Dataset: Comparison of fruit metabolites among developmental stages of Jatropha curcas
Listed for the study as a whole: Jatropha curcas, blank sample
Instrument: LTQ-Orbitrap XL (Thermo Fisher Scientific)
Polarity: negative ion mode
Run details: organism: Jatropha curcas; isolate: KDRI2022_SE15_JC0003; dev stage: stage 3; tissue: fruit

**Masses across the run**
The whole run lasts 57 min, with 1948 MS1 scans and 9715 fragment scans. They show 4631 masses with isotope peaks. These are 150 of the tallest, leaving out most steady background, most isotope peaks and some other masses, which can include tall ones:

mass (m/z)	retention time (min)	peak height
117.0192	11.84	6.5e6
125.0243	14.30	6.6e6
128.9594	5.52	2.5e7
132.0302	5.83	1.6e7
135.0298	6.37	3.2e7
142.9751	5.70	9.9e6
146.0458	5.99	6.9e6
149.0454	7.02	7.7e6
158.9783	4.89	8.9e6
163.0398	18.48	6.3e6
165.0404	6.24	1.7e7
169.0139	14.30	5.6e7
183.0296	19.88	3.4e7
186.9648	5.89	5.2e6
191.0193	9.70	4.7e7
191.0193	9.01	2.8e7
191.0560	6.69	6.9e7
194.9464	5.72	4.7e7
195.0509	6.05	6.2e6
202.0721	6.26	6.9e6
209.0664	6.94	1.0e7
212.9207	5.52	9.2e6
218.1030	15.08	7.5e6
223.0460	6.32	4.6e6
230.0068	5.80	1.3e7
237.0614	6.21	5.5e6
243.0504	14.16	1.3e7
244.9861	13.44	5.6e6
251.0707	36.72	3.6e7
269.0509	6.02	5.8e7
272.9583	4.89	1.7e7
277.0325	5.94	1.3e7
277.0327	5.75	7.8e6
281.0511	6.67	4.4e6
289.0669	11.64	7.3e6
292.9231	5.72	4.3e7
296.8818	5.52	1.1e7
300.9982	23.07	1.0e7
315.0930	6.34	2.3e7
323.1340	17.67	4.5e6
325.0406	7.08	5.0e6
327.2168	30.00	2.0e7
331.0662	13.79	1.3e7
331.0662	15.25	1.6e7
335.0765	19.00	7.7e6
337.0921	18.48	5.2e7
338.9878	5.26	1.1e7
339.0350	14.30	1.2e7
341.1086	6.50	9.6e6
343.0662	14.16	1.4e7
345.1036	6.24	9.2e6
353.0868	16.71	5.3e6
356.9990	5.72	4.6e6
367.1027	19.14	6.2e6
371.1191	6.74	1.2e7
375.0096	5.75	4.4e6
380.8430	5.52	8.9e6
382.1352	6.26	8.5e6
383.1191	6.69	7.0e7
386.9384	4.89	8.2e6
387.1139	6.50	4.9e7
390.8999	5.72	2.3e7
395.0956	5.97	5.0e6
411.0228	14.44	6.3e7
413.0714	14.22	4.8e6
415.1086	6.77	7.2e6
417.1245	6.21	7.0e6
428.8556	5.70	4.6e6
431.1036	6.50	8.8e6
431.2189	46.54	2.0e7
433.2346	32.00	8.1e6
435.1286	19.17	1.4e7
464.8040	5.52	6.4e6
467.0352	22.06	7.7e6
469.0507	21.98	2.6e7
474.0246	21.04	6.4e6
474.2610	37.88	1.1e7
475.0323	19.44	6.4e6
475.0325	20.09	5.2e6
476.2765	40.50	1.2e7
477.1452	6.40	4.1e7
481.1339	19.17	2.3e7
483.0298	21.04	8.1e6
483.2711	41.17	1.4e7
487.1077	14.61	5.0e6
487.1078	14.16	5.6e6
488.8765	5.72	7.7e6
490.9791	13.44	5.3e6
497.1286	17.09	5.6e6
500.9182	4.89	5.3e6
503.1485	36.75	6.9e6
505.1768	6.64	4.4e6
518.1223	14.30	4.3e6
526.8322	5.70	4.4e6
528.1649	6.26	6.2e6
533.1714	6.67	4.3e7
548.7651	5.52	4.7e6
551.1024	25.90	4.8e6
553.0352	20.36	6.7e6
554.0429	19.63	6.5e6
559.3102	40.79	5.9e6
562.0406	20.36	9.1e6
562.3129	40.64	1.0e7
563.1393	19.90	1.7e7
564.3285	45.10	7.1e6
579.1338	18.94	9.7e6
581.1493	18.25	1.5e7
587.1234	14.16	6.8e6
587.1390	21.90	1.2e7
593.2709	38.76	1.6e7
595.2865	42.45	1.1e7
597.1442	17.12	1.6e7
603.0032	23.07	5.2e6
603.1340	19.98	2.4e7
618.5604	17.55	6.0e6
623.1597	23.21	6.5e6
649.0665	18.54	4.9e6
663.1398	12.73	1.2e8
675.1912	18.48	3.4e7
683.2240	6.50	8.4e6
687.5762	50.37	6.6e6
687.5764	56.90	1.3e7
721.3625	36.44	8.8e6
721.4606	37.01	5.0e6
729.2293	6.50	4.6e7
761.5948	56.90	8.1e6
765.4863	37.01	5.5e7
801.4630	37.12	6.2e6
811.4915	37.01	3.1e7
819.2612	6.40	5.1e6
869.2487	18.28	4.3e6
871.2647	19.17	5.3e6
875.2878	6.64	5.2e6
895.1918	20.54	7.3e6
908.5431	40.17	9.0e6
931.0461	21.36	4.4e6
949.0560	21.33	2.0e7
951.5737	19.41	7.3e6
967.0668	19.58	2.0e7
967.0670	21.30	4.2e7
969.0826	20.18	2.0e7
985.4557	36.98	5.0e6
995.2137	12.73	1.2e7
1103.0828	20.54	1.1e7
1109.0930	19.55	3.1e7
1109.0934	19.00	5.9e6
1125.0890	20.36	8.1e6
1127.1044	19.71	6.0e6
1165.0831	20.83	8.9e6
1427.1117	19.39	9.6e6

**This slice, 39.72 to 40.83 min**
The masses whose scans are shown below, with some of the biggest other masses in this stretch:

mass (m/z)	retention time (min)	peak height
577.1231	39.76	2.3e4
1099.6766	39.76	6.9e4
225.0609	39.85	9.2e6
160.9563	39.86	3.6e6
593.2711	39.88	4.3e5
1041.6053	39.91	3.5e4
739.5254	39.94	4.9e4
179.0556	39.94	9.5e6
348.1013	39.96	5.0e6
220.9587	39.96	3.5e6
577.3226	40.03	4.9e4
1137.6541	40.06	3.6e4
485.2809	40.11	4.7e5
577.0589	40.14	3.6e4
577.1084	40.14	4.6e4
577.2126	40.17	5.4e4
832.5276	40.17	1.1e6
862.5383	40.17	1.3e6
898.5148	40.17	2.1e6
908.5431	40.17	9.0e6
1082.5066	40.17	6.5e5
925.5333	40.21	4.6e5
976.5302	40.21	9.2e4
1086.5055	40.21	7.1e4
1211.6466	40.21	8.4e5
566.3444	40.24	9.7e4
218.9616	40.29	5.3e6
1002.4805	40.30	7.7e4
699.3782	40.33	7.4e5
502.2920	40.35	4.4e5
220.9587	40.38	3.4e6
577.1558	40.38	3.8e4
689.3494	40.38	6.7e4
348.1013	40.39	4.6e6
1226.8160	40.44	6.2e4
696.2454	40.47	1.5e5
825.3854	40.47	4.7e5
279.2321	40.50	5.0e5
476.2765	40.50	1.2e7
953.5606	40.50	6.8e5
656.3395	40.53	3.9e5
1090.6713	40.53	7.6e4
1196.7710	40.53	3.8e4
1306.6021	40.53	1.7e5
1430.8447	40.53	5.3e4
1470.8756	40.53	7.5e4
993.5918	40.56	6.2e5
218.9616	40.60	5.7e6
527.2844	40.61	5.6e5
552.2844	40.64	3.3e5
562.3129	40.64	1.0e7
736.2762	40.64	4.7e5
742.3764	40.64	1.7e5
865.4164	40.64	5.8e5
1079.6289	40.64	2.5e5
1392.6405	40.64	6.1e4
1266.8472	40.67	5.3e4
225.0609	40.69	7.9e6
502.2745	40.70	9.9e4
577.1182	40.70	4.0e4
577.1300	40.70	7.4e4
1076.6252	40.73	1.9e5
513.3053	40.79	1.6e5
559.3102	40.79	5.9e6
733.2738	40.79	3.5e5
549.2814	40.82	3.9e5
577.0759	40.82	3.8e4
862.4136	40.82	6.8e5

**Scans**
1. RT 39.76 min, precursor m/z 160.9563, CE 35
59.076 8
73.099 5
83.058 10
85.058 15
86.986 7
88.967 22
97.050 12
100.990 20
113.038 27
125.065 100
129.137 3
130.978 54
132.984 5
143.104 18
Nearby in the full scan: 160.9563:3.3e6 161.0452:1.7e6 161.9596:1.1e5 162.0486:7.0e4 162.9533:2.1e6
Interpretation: Best ion formula, uncertain: C6H3Cl2O-. This scan alone may not settle the call. Some main peaks are unassigned, so the spectrum may be mixed.

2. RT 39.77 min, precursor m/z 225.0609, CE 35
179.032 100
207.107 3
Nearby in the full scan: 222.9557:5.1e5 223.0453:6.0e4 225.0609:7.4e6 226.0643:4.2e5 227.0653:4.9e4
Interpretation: Best ion formula, uncertain: C7H13O8-. Some main peaks are unassigned, so the spectrum may be mixed.

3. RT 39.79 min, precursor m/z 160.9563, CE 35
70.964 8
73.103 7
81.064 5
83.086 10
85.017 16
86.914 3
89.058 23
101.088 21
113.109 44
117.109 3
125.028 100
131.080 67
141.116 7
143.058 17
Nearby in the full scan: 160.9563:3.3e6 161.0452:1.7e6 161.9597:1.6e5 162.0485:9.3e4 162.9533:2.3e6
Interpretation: Best ion formula, uncertain: C6H3Cl2O-. This scan alone may not settle the call. Some main peaks are unassigned, so the spectrum may be mixed.

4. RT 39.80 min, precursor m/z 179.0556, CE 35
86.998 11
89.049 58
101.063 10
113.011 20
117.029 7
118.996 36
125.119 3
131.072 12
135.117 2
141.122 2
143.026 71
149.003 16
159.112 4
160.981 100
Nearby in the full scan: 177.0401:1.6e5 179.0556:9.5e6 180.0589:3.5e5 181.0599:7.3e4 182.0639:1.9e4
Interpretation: Best ion formula, uncertain: C6H11O6-. This scan alone may not settle the call. Some main peaks are unassigned, so the spectrum may be mixed.

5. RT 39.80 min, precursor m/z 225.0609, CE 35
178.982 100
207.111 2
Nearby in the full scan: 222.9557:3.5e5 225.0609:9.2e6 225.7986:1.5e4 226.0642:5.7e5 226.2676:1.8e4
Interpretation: Best ion formula, uncertain: C7H13O8-. Some main peaks are unassigned, so the spectrum may be mixed.

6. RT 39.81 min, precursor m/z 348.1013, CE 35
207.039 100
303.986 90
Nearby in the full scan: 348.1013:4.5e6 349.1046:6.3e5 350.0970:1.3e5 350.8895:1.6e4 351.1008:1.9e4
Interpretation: Best ion formula, uncertain: C16H18N3O4S-. This scan alone may not settle the call. Some main peaks are unassigned, so the spectrum may be mixed.

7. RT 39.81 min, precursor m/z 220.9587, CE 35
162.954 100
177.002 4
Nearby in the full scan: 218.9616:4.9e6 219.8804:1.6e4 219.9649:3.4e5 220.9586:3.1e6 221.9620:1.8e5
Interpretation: Composition C8H5Cl2O3-; not identified further. The selected precursor is its M+2 isotope peak.

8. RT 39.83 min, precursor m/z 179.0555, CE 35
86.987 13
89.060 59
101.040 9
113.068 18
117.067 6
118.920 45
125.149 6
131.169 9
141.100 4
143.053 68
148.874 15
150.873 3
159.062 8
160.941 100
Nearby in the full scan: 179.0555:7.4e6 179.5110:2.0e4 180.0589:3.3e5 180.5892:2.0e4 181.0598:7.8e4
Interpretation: Best ion formula, uncertain: C6H11O6-. This scan alone may not settle the call. Some main peaks are unassigned, so the spectrum may be mixed.

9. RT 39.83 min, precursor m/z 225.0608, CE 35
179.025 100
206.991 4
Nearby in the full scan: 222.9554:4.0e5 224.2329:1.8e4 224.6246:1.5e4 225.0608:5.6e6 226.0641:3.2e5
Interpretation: Best ion formula, uncertain: C7H13O8-. This ion alone may not settle the call. Some main peaks are unassigned, so the spectrum may be mixed.

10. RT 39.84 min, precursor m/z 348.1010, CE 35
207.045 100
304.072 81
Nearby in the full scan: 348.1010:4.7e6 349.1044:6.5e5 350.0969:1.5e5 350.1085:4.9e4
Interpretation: [M-H]- of C16H19N3O4S; a weak lead is Ampicillin, CC1(C)SC2C(NC(=O)C(N)c3ccccc3)C(=O)N2C1C(=O)O or something close to it. This scan alone may not settle the call.

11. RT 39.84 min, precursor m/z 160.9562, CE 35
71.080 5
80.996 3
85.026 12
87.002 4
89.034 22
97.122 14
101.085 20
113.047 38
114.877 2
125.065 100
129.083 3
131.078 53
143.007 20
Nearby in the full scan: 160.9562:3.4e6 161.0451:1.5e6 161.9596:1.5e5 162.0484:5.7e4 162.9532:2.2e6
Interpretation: Best ion formula, uncertain: C6H3Cl2O-. This scan alone may not settle the call. Some main peaks are unassigned, so the spectrum may be mixed.

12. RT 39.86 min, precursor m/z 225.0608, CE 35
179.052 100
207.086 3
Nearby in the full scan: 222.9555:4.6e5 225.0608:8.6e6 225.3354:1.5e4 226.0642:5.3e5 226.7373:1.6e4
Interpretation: Best ion formula, uncertain: C7H13O8-. This ion alone may not settle the call.

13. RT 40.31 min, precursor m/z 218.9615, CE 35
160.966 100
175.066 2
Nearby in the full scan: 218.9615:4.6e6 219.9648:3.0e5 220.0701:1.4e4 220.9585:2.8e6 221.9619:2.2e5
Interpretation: Composition C8H5Cl2O3-; not identified further. This scan alone may not settle the call. Some main peaks are unassigned, so the spectrum may be mixed.

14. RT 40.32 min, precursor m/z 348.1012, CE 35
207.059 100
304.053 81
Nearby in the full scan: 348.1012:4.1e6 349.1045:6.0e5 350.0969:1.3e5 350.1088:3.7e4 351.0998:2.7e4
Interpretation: [M-H]- of C16H19N3O4S; a weak lead is Ampicillin, CC1(C)SC2C(NC(=O)C(N)c3ccccc3)C(=O)N2C1C(=O)O or something close to it. This scan alone may not settle the call.
Peak assignments: 207.059 C10H11N2OS-

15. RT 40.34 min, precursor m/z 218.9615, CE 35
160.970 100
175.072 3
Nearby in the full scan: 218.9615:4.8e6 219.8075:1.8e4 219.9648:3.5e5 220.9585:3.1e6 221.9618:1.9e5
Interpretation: Best ion formula, uncertain: C8H5Cl2O3-. This scan alone may not settle the call. Some main peaks are unassigned, so the spectrum may be mixed.

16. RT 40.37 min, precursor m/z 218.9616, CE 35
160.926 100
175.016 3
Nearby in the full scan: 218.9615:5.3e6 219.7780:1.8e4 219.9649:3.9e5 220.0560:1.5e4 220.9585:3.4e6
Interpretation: Composition C8H5Cl2O3-; not identified further. This scan alone may not settle the call. Some main peaks are unassigned, so the spectrum may be mixed.

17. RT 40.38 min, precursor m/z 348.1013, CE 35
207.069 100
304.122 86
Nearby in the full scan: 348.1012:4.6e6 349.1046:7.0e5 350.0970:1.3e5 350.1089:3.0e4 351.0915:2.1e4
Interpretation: Best ion formula, uncertain: C16H18N3O4S-. This scan alone may not settle the call.

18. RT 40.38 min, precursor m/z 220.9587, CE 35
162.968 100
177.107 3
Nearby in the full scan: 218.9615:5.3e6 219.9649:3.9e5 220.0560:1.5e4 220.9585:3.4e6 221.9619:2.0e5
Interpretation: Best ion formula, uncertain: C8H5Cl2O3-. The selected precursor is its M+2 isotope peak.

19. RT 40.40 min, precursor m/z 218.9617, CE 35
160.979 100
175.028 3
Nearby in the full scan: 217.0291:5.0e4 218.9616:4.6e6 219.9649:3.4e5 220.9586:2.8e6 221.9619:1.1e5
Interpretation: Best ion formula, uncertain: C8H5Cl2O3-. Some main peaks are unassigned, so the spectrum may be mixed.

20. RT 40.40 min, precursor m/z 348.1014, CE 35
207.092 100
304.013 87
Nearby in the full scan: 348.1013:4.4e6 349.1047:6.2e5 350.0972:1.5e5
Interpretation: Likely Ampicillin, CC1(C)SC2C(NC(=O)C(N)c3ccccc3)C(=O)N2C1C(=O)O or a close isomer (C16H19N3O4S, [M-H]-). This scan alone may not settle the call.
Peak assignments: 207.092 C14H11N2-
Chance of each structure for C16H19N3O4S [M-H]-: Ampicillin, CC1(C)SC2C(NC(=O)C(N)c3ccccc3)C(=O)N2C1C(=O)O, p=0.16; Penicillin T, CC1(C)SC2C(NC(=O)Cc3ccc(N)cc3)C(=O)N2C1C(=O)O, p=0.03; other, p=0.81

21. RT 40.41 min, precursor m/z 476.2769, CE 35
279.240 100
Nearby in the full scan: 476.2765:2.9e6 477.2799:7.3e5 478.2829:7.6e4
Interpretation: Composition C23H43NO7P-; not identified further. This scan alone may not settle the call.

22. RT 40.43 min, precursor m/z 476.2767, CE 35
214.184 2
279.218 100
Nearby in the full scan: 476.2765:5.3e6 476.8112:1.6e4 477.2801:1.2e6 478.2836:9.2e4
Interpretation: Composition C23H43NO7P-; not identified further. This scan alone may not settle the call.

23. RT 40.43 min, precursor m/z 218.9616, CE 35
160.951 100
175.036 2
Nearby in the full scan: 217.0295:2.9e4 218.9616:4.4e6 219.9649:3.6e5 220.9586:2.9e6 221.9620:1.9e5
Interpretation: Best ion formula, uncertain: C8H5Cl2O3-. Some main peaks are unassigned, so the spectrum may be mixed.

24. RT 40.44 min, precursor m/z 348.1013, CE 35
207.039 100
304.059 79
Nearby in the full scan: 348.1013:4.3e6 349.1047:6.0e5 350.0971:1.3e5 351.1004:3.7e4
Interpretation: Best ion formula, uncertain: C16H18N3O4S-. This scan alone may not settle the call. Some main peaks are unassigned, so the spectrum may be mixed.

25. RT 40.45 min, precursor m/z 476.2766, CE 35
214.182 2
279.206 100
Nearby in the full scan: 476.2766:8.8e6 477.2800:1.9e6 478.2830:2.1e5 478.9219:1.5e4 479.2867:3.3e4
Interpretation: Composition C23H43NO7P-; not identified further. This scan alone may not settle the call.

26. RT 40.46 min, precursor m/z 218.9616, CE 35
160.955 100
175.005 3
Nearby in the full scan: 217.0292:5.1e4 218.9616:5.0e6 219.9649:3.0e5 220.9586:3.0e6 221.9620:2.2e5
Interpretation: Tentatively 2,4-Dichlorophenoxyacetic acid, O=C(O)COc1ccc(Cl)cc1Cl (C8H6Cl2O3, [M-H]-). Some main peaks are unassigned, so the spectrum may be mixed.

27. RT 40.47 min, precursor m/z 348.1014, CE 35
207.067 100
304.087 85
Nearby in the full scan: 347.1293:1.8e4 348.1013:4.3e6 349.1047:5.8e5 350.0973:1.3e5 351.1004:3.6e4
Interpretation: [M-H]- of C16H19N3O4S; a weak lead is Ampicillin, CC1(C)SC2C(NC(=O)C(N)c3ccccc3)C(=O)N2C1C(=O)O or something close to it. This scan alone may not settle the call.
Peak assignments: 207.067 C11H11O4-

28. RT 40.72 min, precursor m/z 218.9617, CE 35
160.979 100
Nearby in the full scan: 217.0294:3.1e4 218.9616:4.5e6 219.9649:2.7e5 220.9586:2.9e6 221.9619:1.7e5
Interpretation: Best ion formula, uncertain: C8H5Cl2O3-. Some main peaks are unassigned, so the spectrum may be mixed.

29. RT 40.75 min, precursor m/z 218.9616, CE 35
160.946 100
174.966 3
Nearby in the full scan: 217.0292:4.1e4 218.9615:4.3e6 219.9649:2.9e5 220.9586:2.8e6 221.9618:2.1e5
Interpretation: Best ion formula, uncertain: C8H5Cl2O3-. This scan alone may not settle the call. Some main peaks are unassigned, so the spectrum may be mixed.

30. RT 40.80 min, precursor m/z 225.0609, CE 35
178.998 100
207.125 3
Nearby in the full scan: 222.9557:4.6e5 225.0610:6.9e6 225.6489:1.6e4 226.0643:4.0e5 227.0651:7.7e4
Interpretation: Best ion formula, uncertain: C7H13O8-. Some main peaks are unassigned, so the spectrum may be mixed.

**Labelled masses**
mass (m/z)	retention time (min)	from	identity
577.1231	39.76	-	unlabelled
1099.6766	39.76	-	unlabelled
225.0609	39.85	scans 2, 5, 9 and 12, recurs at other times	tentatively C7H13O8- (the spectrum may be mixed) (perhaps background, or a peak's tail)
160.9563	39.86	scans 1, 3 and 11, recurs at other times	tentatively C6H3Cl2O- (the spectrum may be mixed) (perhaps background, or a peak's tail)
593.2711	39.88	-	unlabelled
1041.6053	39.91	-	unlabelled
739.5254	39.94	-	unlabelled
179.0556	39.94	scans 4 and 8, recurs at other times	tentatively C6H11O6- (the spectrum may be mixed) (perhaps background, or a peak's tail)
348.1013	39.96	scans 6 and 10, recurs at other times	tentatively Ampicillin or an isomer, C16H19N3O4S [M-H]- (perhaps background, or a peak's tail)
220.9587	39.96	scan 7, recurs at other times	perhaps an isotope peak of C8H5Cl2O3- (perhaps background, or a peak's tail)
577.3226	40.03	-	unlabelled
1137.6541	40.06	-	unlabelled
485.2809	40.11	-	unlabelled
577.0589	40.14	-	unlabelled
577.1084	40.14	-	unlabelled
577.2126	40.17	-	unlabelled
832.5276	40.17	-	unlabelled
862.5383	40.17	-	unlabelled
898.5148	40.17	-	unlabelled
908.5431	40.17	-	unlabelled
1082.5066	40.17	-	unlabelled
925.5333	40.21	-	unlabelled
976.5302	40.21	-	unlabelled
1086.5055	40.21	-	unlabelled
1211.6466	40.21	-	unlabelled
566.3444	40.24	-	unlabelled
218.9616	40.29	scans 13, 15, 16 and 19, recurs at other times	probably C8H5Cl2O3- (the spectrum may be mixed) (perhaps background, or a peak's tail)
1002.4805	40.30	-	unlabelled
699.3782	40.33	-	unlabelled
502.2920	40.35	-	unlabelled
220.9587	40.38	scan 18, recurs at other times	perhaps an isotope peak of C8H5Cl2O3- (perhaps background, or a peak's tail)
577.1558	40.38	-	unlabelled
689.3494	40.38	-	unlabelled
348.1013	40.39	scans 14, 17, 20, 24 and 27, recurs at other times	likely Ampicillin or an isomer, C16H19N3O4S [M-H]- (perhaps background, or a peak's tail)
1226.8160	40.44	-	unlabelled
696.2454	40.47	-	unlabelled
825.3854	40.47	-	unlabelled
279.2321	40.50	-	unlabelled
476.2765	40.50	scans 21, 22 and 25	probably C23H43NO7P-
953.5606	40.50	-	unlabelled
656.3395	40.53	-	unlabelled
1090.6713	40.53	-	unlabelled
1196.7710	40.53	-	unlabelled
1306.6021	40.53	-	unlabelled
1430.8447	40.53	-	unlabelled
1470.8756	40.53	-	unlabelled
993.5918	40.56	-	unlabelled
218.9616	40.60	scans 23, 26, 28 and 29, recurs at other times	tentatively 2,4-Dichlorophenoxyacetic acid, C8H6Cl2O3 [M-H]- (the spectrum may be mixed) (perhaps background, or a peak's tail)
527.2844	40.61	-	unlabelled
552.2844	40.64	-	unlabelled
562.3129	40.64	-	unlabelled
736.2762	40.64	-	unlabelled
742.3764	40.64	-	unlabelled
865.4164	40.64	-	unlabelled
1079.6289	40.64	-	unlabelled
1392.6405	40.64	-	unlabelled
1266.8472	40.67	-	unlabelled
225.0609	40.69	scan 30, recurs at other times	tentatively C7H13O8- (the spectrum may be mixed) (perhaps background, or a peak's tail)
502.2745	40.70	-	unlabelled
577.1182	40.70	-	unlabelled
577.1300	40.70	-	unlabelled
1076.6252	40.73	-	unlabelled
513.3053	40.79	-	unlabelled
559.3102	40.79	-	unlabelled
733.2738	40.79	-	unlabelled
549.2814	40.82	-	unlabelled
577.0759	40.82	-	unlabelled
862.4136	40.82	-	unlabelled